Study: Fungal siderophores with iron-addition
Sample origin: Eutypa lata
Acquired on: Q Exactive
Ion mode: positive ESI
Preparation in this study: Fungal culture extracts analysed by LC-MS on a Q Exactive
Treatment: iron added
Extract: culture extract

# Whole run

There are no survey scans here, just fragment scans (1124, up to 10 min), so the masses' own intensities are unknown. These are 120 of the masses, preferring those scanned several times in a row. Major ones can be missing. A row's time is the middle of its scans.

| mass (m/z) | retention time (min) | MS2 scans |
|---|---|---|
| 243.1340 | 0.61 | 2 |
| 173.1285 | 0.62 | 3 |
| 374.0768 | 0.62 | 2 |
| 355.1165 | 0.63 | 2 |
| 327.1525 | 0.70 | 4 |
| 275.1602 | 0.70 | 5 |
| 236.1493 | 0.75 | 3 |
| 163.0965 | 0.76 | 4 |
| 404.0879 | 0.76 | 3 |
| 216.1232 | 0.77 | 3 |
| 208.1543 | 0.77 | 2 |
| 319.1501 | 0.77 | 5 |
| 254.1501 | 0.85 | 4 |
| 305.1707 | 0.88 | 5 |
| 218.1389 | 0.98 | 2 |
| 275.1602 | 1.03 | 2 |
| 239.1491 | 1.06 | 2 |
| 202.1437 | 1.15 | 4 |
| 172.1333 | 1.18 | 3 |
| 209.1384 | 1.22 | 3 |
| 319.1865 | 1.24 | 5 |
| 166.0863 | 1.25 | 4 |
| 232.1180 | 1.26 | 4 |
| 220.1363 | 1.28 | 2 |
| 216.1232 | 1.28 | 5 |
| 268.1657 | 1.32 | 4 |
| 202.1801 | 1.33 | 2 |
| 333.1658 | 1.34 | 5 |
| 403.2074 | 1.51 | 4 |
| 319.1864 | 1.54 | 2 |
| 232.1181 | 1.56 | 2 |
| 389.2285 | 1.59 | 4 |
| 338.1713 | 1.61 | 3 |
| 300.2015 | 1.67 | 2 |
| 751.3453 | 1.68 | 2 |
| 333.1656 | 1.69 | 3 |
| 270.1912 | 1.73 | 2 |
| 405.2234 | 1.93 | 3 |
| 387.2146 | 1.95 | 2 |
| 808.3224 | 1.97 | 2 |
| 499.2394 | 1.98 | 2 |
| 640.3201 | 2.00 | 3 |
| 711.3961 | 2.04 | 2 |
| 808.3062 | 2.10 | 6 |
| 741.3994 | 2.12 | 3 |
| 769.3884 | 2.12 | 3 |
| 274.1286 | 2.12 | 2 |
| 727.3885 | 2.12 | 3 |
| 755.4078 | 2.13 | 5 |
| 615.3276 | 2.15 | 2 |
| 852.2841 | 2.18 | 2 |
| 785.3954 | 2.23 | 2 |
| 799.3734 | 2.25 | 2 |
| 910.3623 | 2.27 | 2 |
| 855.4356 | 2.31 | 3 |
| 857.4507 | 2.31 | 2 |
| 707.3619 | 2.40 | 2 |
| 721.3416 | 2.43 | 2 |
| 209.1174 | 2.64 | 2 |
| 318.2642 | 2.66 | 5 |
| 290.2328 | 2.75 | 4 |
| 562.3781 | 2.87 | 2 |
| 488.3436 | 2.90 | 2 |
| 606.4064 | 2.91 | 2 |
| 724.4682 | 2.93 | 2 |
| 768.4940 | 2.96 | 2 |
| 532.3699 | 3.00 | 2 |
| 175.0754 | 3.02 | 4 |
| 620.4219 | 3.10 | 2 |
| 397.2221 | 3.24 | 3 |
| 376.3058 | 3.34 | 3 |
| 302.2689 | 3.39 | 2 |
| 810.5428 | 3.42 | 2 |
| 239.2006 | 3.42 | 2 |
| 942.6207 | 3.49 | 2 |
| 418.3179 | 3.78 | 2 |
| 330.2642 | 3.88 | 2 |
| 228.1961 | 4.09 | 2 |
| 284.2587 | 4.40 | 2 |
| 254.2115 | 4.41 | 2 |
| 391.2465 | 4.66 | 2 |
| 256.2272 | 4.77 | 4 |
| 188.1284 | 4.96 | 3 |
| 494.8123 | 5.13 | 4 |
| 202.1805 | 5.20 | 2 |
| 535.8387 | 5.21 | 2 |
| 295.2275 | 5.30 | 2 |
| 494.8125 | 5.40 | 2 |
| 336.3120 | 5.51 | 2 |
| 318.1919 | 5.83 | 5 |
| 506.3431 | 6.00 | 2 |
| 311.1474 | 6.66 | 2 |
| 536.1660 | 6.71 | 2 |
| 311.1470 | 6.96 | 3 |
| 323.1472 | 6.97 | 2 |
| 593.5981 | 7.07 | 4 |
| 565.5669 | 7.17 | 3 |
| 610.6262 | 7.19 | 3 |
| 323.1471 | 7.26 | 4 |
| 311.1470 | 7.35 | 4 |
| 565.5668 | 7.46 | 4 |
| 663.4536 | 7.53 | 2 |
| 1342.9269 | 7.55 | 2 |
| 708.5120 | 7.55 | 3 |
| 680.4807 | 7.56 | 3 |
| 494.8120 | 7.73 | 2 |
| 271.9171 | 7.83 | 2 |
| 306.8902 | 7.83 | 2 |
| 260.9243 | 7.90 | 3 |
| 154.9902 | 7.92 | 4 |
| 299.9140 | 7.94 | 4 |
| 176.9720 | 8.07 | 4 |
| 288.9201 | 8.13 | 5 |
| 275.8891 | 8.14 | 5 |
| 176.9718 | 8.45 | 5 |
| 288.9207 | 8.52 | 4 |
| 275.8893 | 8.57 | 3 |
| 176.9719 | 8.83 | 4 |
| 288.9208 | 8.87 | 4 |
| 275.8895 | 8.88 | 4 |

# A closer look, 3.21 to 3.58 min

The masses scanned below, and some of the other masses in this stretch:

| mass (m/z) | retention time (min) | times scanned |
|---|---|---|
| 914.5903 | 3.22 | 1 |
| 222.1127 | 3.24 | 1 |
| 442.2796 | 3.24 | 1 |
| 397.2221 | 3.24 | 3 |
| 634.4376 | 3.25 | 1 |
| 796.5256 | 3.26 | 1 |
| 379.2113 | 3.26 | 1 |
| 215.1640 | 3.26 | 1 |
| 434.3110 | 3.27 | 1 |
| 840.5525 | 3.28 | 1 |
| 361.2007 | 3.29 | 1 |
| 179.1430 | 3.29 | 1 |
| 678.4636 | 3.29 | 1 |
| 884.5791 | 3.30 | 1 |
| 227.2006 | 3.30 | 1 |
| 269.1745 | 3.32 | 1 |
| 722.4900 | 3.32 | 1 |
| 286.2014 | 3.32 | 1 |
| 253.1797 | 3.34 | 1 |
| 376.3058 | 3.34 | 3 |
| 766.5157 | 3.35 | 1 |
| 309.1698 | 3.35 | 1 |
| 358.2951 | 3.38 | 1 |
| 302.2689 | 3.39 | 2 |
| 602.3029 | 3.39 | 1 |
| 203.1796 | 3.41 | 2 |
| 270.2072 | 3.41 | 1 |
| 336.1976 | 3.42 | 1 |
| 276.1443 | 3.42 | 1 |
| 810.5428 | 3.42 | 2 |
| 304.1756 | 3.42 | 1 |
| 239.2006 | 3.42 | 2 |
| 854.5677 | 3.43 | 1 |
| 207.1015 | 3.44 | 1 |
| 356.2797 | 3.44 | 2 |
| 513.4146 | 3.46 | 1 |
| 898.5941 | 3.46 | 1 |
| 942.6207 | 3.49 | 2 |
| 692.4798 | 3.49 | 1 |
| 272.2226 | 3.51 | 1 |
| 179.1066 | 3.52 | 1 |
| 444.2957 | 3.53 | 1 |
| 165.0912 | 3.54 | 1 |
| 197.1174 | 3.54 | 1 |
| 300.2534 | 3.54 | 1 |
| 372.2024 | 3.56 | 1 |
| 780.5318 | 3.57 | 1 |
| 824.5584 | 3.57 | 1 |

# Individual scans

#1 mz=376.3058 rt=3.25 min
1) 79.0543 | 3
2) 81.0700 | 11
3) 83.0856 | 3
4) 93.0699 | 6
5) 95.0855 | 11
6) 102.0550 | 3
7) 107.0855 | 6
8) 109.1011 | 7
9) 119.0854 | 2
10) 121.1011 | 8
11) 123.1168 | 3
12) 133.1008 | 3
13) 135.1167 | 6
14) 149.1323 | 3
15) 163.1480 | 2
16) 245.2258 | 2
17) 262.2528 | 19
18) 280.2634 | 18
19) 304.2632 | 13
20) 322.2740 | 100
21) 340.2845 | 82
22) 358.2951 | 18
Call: The ion is C20H42NO5+.
Peak formulas, by exact mass:
  358.2951 = C20H40NO4+
  340.2845 = C20H38NO3+
  322.2740 = C20H36NO2+
  304.2632 = C20H34NO+
  280.2634 = C18H34NO+
  262.2528 = C18H32N+
  135.1167 = C10H15+
  121.1011 = C9H13+
  109.1011 = C8H13+
  107.0855 = C8H11+
  95.0855 = C7H11+
  93.0699 = C7H9+
  81.0700 = C6H9+

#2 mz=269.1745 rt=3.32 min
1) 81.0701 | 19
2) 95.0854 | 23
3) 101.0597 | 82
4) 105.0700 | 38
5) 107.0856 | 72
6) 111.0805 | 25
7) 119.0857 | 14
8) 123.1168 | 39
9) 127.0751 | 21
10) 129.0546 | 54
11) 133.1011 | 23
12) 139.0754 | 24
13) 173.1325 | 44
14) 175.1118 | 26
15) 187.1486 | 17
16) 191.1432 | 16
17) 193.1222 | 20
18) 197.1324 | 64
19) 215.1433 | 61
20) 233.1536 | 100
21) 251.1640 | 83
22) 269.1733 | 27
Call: The ion is C15H25O4+.
Peak formulas, by exact mass:
  269.1733 = C15H25O4+ (precursor)
  251.1640 = C15H23O3+
  233.1536 = C15H21O2+
  215.1433 = C15H19O+
  197.1324 = C15H17+
  193.1222 = C12H17O2+
  191.1432 = C13H19O+
  187.1486 = C14H19+
  175.1118 = C12H15O+
  173.1325 = C13H17+
  139.0754 = C8H11O2+
  133.1011 = C10H13+
  129.0546 = C6H9O3+
  127.0751 = C7H11O2+
  123.1168 = C9H15+
  119.0857 = C9H11+
  111.0805 = C7H11O+
  107.0856 = C8H11+
  105.0700 = C8H9+
  101.0597 = C5H9O2+
  95.0854 = C7H11+
  81.0701 = C6H9+

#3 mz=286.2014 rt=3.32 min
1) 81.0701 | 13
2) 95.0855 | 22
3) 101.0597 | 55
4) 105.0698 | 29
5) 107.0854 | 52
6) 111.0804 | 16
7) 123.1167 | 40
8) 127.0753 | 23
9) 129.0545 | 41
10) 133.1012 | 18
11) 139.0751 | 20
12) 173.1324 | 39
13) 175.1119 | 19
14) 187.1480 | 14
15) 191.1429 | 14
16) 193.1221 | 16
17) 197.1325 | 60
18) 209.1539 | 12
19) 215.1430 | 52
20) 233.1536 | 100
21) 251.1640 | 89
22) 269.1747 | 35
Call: Likely formula C15H24O4 ([M+NH4]+, ion C15H28NO4+).
Peak formulas, by exact mass:
  269.1747 = C15H25O4+
  251.1640 = C15H23O3+
  233.1536 = C15H21O2+
  215.1430 = C15H19O+
  209.1539 = C13H21O2+
  197.1325 = C15H17+
  193.1221 = C12H17O2+
  191.1429 = C13H19O+
  187.1480 = C14H19+
  175.1119 = C12H15O+
  173.1324 = C13H17+
  139.0751 = C8H11O2+
  133.1012 = C10H13+
  129.0545 = C6H9O3+
  127.0753 = C7H11O2+
  123.1167 = C9H15+
  111.0804 = C7H11O+
  107.0854 = C8H11+
  105.0698 = C8H9+
  101.0597 = C5H9O2+
  95.0855 = C7H11+
  81.0701 = C6H9+

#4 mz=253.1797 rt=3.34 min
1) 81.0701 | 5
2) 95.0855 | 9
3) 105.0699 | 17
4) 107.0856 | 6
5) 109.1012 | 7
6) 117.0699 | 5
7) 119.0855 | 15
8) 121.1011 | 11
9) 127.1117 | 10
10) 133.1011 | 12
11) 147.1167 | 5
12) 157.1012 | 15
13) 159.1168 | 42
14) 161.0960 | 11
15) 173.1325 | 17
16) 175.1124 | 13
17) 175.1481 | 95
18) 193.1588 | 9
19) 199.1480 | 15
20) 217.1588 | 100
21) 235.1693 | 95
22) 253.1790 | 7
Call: Likely formula C15H24O3 ([M+H]+, ion C15H25O3+).
Peak formulas, by exact mass:
  253.1790 = C15H25O3+ (precursor)
  235.1693 = C15H23O2+
  217.1588 = C15H21O+
  199.1480 = C15H19+
  193.1588 = C13H21O+
  175.1481 = C13H19+
  175.1124 = C12H15O+
  173.1325 = C13H17+
  159.1168 = C12H15+
  157.1012 = C12H13+
  147.1167 = C11H15+
  133.1011 = C10H13+
  127.1117 = C8H15O+
  121.1011 = C9H13+
  119.0855 = C9H11+
  117.0699 = C9H9+
  109.1012 = C8H13+
  107.0856 = C8H11+
  105.0699 = C8H9+
  95.0855 = C7H11+
  81.0701 = C6H9+

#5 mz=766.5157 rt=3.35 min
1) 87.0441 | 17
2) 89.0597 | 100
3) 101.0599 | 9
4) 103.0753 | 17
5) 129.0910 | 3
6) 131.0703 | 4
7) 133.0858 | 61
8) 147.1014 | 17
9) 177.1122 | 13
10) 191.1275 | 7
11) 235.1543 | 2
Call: Likely formula C35H72O16 ([M+NH4]+, ion C35H76NO16+). Likely class: Organooxygen compounds.
Peak formulas, by exact mass:
  191.1275 = C9H19O4+
  177.1122 = C8H17O4+
  147.1014 = C7H15O3+
  133.0858 = C6H13O3+
  103.0753 = C5H11O2+
  101.0599 = C5H9O2+
  89.0597 = C4H9O2+
  87.0441 = C4H7O2+

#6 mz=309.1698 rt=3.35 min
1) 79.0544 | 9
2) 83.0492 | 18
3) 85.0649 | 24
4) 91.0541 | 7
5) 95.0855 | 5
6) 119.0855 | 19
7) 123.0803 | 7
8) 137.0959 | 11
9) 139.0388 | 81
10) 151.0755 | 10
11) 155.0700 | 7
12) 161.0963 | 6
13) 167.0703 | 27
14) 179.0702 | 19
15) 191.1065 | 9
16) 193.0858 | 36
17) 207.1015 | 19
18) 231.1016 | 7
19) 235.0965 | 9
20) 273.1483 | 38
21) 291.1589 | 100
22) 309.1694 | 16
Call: The ion is C17H25O5+.
Peak formulas, by exact mass:
  309.1694 = C17H25O5+ (precursor)
  291.1589 = C17H23O4+
  273.1483 = C17H21O3+
  235.0965 = C13H15O4+
  231.1016 = C14H15O3+
  207.1015 = C12H15O3+
  193.0858 = C11H13O3+
  191.1065 = C12H15O2+
  179.0702 = C10H11O3+
  167.0703 = C9H11O3+
  161.0963 = C11H13O+
  155.0700 = C8H11O3+
  151.0755 = C9H11O2+
  139.0388 = C7H7O3+
  137.0959 = C9H13O+
  123.0803 = C8H11O+
  119.0855 = C9H11+
  95.0855 = C7H11+
  91.0541 = C7H7+
  85.0649 = C5H9O+
  83.0492 = C5H7O+
  79.0544 = C6H7+

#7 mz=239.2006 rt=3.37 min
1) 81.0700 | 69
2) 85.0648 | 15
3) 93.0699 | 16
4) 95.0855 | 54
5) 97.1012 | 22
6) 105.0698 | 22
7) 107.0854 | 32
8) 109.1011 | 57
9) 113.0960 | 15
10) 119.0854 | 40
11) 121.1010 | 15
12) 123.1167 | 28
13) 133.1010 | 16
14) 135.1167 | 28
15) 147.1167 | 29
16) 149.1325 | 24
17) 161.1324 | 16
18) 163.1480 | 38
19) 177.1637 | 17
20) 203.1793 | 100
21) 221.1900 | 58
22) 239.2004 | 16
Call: Likely formula C15H26O2 ([M+H]+, ion C15H27O2+). Likely class: Prenol lipids.
Peak formulas, by exact mass:
  239.2004 = C15H27O2+ (precursor)
  221.1900 = C15H25O+
  203.1793 = C15H23+
  177.1637 = C13H21+
  163.1480 = C12H19+
  161.1324 = C12H17+
  149.1325 = C11H17+
  135.1167 = C10H15+
  123.1167 = C9H15+
  121.1010 = C9H13+
  119.0854 = C9H11+
  113.0960 = C7H13O+
  109.1011 = C8H13+
  107.0854 = C8H11+
  105.0698 = C8H9+
  97.1012 = C7H13+
  95.0855 = C7H11+
  93.0699 = C7H9+
  85.0648 = C5H9O+
  81.0700 = C6H9+

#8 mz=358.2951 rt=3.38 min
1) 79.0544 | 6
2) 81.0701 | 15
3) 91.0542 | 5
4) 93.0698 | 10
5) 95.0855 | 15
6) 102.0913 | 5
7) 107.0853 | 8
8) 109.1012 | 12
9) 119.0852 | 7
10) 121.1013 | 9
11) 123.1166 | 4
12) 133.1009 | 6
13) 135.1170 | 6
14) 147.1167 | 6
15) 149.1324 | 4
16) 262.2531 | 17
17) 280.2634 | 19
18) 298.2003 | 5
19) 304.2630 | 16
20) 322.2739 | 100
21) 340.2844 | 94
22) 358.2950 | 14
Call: The ion is C20H40NO4+.
Peak formulas, by exact mass:
  358.2950 = C20H40NO4+ (precursor)
  340.2844 = C20H38NO3+
  322.2739 = C20H36NO2+
  304.2630 = C20H34NO+
  280.2634 = C18H34NO+
  262.2531 = C18H32N+
  149.1324 = C11H17+
  147.1167 = C11H15+
  135.1170 = C10H15+
  133.1009 = C10H13+
  123.1166 = C9H15+
  121.1013 = C9H13+
  119.0852 = C9H11+
  109.1012 = C8H13+
  107.0853 = C8H11+
  102.0913 = C5H12NO+
  95.0855 = C7H11+
  93.0698 = C7H9+
  91.0542 = C7H7+
  81.0701 = C6H9+
  79.0544 = C6H7+

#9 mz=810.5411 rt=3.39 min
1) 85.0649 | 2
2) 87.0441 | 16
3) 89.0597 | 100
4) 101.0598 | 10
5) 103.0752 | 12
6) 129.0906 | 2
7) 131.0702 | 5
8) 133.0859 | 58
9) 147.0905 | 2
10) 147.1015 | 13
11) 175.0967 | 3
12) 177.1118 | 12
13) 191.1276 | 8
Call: Small ions: 147.1015 C7H15O3+, 133.0859 C6H13O3+, 103.0752 C5H11O2+, 101.0598 C5H9O2+, 89.0597 C4H9O2+, 87.0441 C4H7O2+.

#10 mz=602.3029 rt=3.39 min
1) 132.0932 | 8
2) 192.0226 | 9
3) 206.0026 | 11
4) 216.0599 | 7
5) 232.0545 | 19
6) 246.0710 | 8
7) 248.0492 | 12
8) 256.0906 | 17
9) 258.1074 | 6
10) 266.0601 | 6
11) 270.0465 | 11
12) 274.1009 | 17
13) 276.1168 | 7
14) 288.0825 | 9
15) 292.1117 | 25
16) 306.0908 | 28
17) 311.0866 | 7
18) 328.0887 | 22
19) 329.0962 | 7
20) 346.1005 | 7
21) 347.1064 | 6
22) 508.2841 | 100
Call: Tentative formulas, best first: C33H45N3NaO4S+, score 0.08.

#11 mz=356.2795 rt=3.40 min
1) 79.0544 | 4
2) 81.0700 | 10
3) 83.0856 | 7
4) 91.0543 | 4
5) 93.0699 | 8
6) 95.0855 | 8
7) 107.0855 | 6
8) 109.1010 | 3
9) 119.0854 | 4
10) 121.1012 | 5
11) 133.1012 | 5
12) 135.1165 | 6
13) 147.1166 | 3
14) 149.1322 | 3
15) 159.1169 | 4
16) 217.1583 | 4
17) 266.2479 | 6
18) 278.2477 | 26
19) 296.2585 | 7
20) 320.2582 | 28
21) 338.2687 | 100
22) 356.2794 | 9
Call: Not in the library, but it fragments like rosiptor (C=C1CCC2C(CN)C(C3(C)CCC(O)CC3CO)CCC12C) offset by +34.0055 = +H2O2. Ion C20H38NO4+, neutral C20H37NO4. Treat the relationship as a lead only.
Peak formulas, by exact mass:
  356.2794 = C20H38NO4+ (precursor)
  338.2687 = C20H36NO3+
  320.2582 = C20H34NO2+
  159.1169 = C12H15+
  149.1322 = C11H17+
  147.1166 = C11H15+
  135.1165 = C10H15+
  133.1012 = C10H13+
  121.1012 = C9H13+
  119.0854 = C9H11+
  109.1010 = C8H13+
  107.0855 = C8H11+
  95.0855 = C7H11+
  93.0699 = C7H9+
  91.0543 = C7H7+
  83.0856 = C6H11+
  81.0700 = C6H9+
  79.0544 = C6H7+

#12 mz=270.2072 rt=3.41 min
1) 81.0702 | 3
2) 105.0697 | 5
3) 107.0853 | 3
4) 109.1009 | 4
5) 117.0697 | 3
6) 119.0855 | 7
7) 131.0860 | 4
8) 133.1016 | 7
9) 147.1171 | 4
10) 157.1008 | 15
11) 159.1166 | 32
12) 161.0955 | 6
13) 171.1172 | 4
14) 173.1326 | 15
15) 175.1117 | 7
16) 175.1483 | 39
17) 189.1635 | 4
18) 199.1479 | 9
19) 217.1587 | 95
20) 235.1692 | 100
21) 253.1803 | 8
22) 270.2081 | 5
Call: Comes out with scan 4, and together they fit one molecule, C15H24O3, as [M+H]+ there and [M+NH4]+ here. That would make the ion C15H28NO3+.
Peak formulas, by exact mass:
  270.2081 = C15H28NO3+ (precursor)
  253.1803 = C15H25O3+
  235.1692 = C15H23O2+
  217.1587 = C15H21O+
  199.1479 = C15H19+
  175.1483 = C13H19+
  175.1117 = C12H15O+
  173.1326 = C13H17+
  159.1166 = C12H15+
  157.1008 = C12H13+
  133.1016 = C10H13+
  131.0860 = C10H11+
  119.0855 = C9H11+
  109.1009 = C8H13+
  105.0697 = C8H9+

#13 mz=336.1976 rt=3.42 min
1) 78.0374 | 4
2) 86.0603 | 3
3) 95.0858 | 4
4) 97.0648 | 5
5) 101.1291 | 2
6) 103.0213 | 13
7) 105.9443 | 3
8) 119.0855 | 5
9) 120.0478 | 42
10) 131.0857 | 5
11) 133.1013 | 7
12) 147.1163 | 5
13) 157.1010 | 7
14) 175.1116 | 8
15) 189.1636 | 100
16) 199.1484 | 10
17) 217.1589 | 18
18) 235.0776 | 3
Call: Small ions: 157.1010 C12H13+, 133.1013 C10H13+, 131.0857 C10H11+. Tentative formulas, best first: C17H31NNaO2S+, score 0.14.

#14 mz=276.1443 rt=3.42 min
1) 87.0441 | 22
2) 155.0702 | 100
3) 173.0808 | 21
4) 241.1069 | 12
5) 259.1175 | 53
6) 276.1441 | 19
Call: The ion is C12H22NO6+.
Peak formulas, by exact mass:
  276.1441 = C12H22NO6+ (precursor)
  259.1175 = C12H19O6+
  241.1069 = C12H17O5+
  173.0808 = C8H13O4+
  155.0702 = C8H11O3+
  87.0441 = C4H7O2+

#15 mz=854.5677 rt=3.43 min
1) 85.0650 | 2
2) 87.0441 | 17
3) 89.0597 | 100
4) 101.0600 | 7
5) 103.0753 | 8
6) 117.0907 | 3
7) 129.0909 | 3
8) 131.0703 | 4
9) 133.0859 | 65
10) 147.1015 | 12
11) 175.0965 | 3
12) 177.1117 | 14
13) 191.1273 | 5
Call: Small ions: 147.1015 C7H15O3+, 133.0859 C6H13O3+, 103.0753 C5H11O2+, 101.0600 C5H9O2+, 89.0597 C4H9O2+, 87.0441 C4H7O2+.

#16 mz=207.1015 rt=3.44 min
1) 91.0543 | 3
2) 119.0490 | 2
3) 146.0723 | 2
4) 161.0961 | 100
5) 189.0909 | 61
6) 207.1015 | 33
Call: Likely formula C12H14O3 ([M+H]+, ion C12H15O3+).
Peak formulas, by exact mass:
  207.1015 = C12H15O3+ (precursor)
  189.0909 = C12H13O2+
  161.0961 = C11H13O+
Chance of each structure for C12H14O3 [M+H]+:
  Cc1cc(C)c2c(c1O)C(=O)OC(C)C2: 0.15
  8-methoxy-3,5-dimethyl-3,4-dihydroisochromen-1-one, COc1ccc(C)c2c1C(=O)OC(C)C2: 0.04
  something else: 0.81

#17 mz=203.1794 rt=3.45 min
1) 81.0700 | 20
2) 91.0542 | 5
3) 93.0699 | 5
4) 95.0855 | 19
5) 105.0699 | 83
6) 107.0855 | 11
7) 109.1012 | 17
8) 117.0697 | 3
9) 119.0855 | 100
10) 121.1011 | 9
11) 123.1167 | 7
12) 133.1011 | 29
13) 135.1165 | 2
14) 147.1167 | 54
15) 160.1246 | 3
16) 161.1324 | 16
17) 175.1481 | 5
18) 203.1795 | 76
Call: The ion is C15H23+.
Peak formulas, by exact mass:
  203.1795 = C15H23+ (precursor)
  175.1481 = C13H19+
  161.1324 = C12H17+
  147.1167 = C11H15+
  133.1011 = C10H13+
  123.1167 = C9H15+
  121.1011 = C9H13+
  119.0855 = C9H11+
  109.1012 = C8H13+
  107.0855 = C8H11+
  105.0699 = C8H9+
  95.0855 = C7H11+
  93.0699 = C7H9+
  91.0542 = C7H7+
  81.0700 = C6H9+

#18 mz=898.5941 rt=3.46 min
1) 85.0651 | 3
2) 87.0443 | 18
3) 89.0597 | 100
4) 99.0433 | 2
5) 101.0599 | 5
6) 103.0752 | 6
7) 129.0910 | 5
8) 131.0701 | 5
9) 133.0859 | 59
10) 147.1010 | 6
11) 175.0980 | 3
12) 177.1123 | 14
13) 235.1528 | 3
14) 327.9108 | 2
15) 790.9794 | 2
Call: Small ions: 133.0859 C6H13O3+, 103.0752 C5H11O2+, 101.0599 C5H9O2+, 89.0597 C4H9O2+, 87.0443 C4H7O2+.

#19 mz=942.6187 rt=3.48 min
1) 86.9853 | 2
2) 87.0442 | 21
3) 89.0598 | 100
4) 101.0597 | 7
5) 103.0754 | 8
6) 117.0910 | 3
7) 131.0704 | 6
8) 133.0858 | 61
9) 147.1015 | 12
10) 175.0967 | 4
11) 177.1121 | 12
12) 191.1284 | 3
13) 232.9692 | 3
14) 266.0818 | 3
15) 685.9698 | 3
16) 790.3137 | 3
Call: Small ions: 147.1015 C7H15O3+, 133.0858 C6H13O3+, 131.0704 C6H11O3+, 103.0754 C5H11O2+, 101.0597 C5H9O2+, 89.0598 C4H9O2+, 87.0442 C4H7O2+.

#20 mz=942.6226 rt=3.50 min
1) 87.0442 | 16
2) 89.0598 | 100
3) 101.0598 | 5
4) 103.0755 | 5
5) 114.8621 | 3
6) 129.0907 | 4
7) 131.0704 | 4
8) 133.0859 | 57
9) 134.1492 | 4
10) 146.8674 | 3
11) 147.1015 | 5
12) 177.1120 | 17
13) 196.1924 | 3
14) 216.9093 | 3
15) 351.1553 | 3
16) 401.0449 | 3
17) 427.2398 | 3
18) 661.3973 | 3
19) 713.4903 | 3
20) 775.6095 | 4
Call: Small ions: 147.1015 C7H15O3+, 133.0859 C6H13O3+, 103.0755 C5H11O2+, 89.0598 C4H9O2+, 87.0442 C4H7O2+.

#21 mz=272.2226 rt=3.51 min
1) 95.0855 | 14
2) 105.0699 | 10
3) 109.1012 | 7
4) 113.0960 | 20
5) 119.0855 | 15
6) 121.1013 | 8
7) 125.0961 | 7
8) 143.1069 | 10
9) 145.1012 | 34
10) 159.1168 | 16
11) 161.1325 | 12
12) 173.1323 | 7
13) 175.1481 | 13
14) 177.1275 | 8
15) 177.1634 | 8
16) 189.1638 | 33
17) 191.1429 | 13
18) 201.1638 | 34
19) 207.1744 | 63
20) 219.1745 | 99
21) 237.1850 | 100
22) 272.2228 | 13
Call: Likely formula C15H26O3 ([M+NH4]+, ion C15H30NO3+).
Peak formulas, by exact mass:
  272.2228 = C15H30NO3+ (precursor)
  237.1850 = C15H25O2+
  219.1745 = C15H23O+
  207.1744 = C14H23O+
  201.1638 = C15H21+
  191.1429 = C13H19O+
  189.1638 = C14H21+
  177.1634 = C13H21+
  177.1275 = C12H17O+
  175.1481 = C13H19+
  173.1323 = C13H17+
  161.1325 = C12H17+
  159.1168 = C12H15+
  145.1012 = C11H13+
  143.1069 = C8H15O2+
  125.0961 = C8H13O+
  121.1013 = C9H13+
  119.0855 = C9H11+
  113.0960 = C7H13O+
  109.1012 = C8H13+
  105.0699 = C8H9+
  95.0855 = C7H11+

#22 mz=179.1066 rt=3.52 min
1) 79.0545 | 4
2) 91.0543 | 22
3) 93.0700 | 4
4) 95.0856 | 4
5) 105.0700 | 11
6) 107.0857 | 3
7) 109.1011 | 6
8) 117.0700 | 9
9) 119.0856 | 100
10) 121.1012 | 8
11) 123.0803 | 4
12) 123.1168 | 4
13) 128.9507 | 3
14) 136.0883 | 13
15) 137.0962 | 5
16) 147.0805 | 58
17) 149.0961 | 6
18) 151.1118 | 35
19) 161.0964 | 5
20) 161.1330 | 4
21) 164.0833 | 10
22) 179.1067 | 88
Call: The ion is C11H15O2+.
Peak formulas, by exact mass:
  179.1067 = C11H15O2+ (precursor)
  161.0964 = C11H13O+
  151.1118 = C10H15O+
  149.0961 = C10H13O+
  147.0805 = C10H11O+
  137.0962 = C9H13O+
  136.0883 = C9H12O+•
  123.1168 = C9H15+
  123.0803 = C8H11O+
  121.1012 = C9H13+
  119.0856 = C9H11+
  117.0700 = C9H9+
  109.1011 = C8H13+
  105.0700 = C8H9+
  91.0543 = C7H7+

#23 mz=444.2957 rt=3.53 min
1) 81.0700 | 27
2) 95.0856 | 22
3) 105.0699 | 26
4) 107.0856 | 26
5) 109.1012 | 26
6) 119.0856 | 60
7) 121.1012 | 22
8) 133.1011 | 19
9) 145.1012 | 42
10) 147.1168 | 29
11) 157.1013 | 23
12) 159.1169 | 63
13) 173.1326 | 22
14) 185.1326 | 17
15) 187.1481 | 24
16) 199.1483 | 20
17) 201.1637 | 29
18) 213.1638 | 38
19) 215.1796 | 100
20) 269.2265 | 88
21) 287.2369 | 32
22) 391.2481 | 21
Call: Likely formula C23H38O7 ([M+NH4]+, ion C23H42NO7+). Likely class: Prenol lipids.
Peak formulas, by exact mass:
  391.2481 = C23H35O5+
  287.2369 = C20H31O+
  269.2265 = C20H29+
  215.1796 = C16H23+
  213.1638 = C16H21+
  201.1637 = C15H21+
  199.1483 = C15H19+
  187.1481 = C14H19+
  185.1326 = C14H17+
  173.1326 = C13H17+
  159.1169 = C12H15+
  157.1013 = C12H13+
  147.1168 = C11H15+
  145.1012 = C11H13+
  133.1011 = C10H13+
  121.1012 = C9H13+
  119.0856 = C9H11+
  109.1012 = C8H13+
  107.0856 = C8H11+
  105.0699 = C8H9+
  95.0856 = C7H11+
  81.0700 = C6H9+

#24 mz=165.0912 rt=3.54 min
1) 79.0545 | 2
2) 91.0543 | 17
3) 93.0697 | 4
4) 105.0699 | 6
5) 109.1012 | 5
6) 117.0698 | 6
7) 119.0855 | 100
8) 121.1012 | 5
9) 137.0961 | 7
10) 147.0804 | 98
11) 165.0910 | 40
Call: The ion is C10H13O2+.
Peak formulas, by exact mass:
  165.0910 = C10H13O2+ (precursor)
  147.0804 = C10H11O+
  137.0961 = C9H13O+
  121.1012 = C9H13+
  119.0855 = C9H11+
  117.0698 = C9H9+
  109.1012 = C8H13+
  105.0699 = C8H9+
  91.0543 = C7H7+

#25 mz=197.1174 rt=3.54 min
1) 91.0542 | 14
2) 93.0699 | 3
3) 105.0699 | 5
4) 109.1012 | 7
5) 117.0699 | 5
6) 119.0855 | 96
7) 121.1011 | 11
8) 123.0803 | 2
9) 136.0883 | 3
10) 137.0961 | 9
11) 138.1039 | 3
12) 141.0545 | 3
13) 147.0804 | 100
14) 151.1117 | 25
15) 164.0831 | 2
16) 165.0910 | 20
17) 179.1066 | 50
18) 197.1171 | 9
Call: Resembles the [M+H]+ spectrum of 5-Methylmellein (Cc1ccc(O)c2c1CC(C)OC2=O, m/z 193.0859); the precursor differs by +H4. Ion C11H17O3+, neutral C11H16O3. The link is tentative.
Peak formulas, by exact mass:
  197.1171 = C11H17O3+ (precursor)
  179.1066 = C11H15O2+
  165.0910 = C10H13O2+
  151.1117 = C10H15O+
  147.0804 = C10H11O+
  123.0803 = C8H11O+
  121.1011 = C9H13+
  119.0855 = C9H11+
  117.0699 = C9H9+
  91.0542 = C7H7+

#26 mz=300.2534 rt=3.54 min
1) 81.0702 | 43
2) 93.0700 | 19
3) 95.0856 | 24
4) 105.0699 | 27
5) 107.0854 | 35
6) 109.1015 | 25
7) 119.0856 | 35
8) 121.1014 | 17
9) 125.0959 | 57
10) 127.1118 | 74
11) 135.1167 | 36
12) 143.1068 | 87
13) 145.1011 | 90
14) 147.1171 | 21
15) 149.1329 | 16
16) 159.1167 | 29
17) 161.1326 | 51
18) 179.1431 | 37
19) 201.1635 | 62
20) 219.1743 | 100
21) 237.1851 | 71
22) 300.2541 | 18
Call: Formula C17H33NO3 ([M+H]+), rings plus double bonds: 2. No structure assigned.
Peak formulas, by exact mass:
  300.2541 = C17H34NO3+ (precursor)
  237.1851 = C15H25O2+
  219.1743 = C15H23O+
  201.1635 = C15H21+
  161.1326 = C12H17+
  159.1167 = C12H15+
  149.1329 = C11H17+
  147.1171 = C11H15+
  145.1011 = C11H13+
  143.1068 = C8H15O2+
  135.1167 = C10H15+
  127.1118 = C8H15O+
  125.0959 = C8H13O+
  121.1014 = C9H13+
  119.0856 = C9H11+
  109.1015 = C8H13+
  107.0854 = C8H11+
  105.0699 = C8H9+
  95.0856 = C7H11+
  93.0700 = C7H9+
  81.0702 = C6H9+

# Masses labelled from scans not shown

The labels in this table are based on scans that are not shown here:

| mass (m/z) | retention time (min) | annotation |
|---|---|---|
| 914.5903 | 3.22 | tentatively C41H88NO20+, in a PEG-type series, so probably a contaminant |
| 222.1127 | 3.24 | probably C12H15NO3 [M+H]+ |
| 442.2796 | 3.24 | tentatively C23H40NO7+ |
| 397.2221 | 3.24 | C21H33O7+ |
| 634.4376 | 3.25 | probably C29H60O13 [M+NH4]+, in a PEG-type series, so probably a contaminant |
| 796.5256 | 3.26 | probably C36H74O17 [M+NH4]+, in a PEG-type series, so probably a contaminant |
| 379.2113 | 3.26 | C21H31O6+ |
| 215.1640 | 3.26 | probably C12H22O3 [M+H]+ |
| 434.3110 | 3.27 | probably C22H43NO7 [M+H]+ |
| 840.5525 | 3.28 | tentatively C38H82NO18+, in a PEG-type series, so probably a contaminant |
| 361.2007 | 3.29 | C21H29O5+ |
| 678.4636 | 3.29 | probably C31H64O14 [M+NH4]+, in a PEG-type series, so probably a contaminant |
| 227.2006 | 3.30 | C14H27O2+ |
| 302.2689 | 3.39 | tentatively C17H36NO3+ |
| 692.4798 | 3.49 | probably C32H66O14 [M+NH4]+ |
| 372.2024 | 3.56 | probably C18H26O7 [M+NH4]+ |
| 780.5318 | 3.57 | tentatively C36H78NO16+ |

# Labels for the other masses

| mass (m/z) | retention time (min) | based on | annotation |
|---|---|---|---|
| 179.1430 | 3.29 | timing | probably [M+H-2H2O]+ of the molecule that gives 215.1640 (C12H22O3) |
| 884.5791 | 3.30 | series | likely a PEG-type polymer or detergent, one of a series 44.026 Da apart in neutral mass |
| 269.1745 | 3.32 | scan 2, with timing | probably [M+H]+ of the molecule that gives 286.2014 (C15H24O4) |
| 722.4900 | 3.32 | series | likely a PEG-type polymer or detergent, one of a series 44.026 Da apart in neutral mass |
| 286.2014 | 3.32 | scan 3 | probably C15H24O4 [M+NH4]+ |
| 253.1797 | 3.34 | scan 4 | probably C15H24O3 [M+H]+ |
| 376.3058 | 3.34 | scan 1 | C20H42NO5+ |
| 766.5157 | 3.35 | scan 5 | probably C35H72O16 [M+NH4]+, in a PEG-type series, so probably a contaminant |
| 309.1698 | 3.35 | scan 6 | C17H25O5+ |
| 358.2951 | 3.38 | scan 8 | C20H40NO4+ |
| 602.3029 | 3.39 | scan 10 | not assigned |
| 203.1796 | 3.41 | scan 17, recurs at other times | C15H23+ (perhaps background, or a peak's tail) |
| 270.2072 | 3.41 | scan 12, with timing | probably [M+NH4]+ of the molecule that gives 253.1797 (C15H24O3) |
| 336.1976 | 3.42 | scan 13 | not assigned |
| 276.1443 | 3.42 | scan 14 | C12H22NO6+ |
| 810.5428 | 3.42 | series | likely a PEG-type polymer or detergent, one of a series 44.026 Da apart in neutral mass |
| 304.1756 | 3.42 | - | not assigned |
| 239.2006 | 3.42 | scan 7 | probably C15H26O2 [M+H]+ |
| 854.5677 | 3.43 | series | likely a PEG-type polymer or detergent, one of a series 44.026 Da apart in neutral mass |
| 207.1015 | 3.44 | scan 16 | probably C12H14O3 [M+H]+ |
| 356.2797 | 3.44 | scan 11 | C20H38NO4+ |
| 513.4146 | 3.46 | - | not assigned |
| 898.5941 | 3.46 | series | likely a PEG-type polymer or detergent, one of a series 44.026 Da apart in neutral mass |
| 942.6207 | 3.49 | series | likely a PEG-type polymer or detergent, one of a series 44.026 Da apart in neutral mass |
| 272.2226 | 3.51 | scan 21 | probably C15H26O3 [M+NH4]+ |
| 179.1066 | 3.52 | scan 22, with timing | probably [M+H-H2O]+ of the molecule that gives 197.1174 (C11H16O3) |
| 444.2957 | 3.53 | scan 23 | probably C23H38O7 [M+NH4]+ |
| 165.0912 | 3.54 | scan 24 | C10H13O2+ |
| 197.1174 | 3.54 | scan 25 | probably C11H16O3 [M+H]+ |
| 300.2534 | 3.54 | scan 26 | probably C17H33NO3 [M+H]+ |
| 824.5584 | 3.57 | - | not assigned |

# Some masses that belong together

- At 3.26 min, 2 masses probably come from one molecule, C12H22O3: 215.1640 [M+H]+ and 179.1430 [M+H-2H2O]+.
- At 3.32 min, 2 masses probably come from one molecule, C15H24O4: 286.2014 [M+NH4]+ and 269.1745 [M+H]+.
- At 3.34 min, 2 masses probably come from one molecule, C15H24O3: 253.1797 [M+H]+ and 270.2072 [M+NH4]+.
- At 3.54 min, 2 masses probably come from one molecule, C11H16O3: 197.1174 [M+H]+ and 179.1066 [M+H-H2O]+.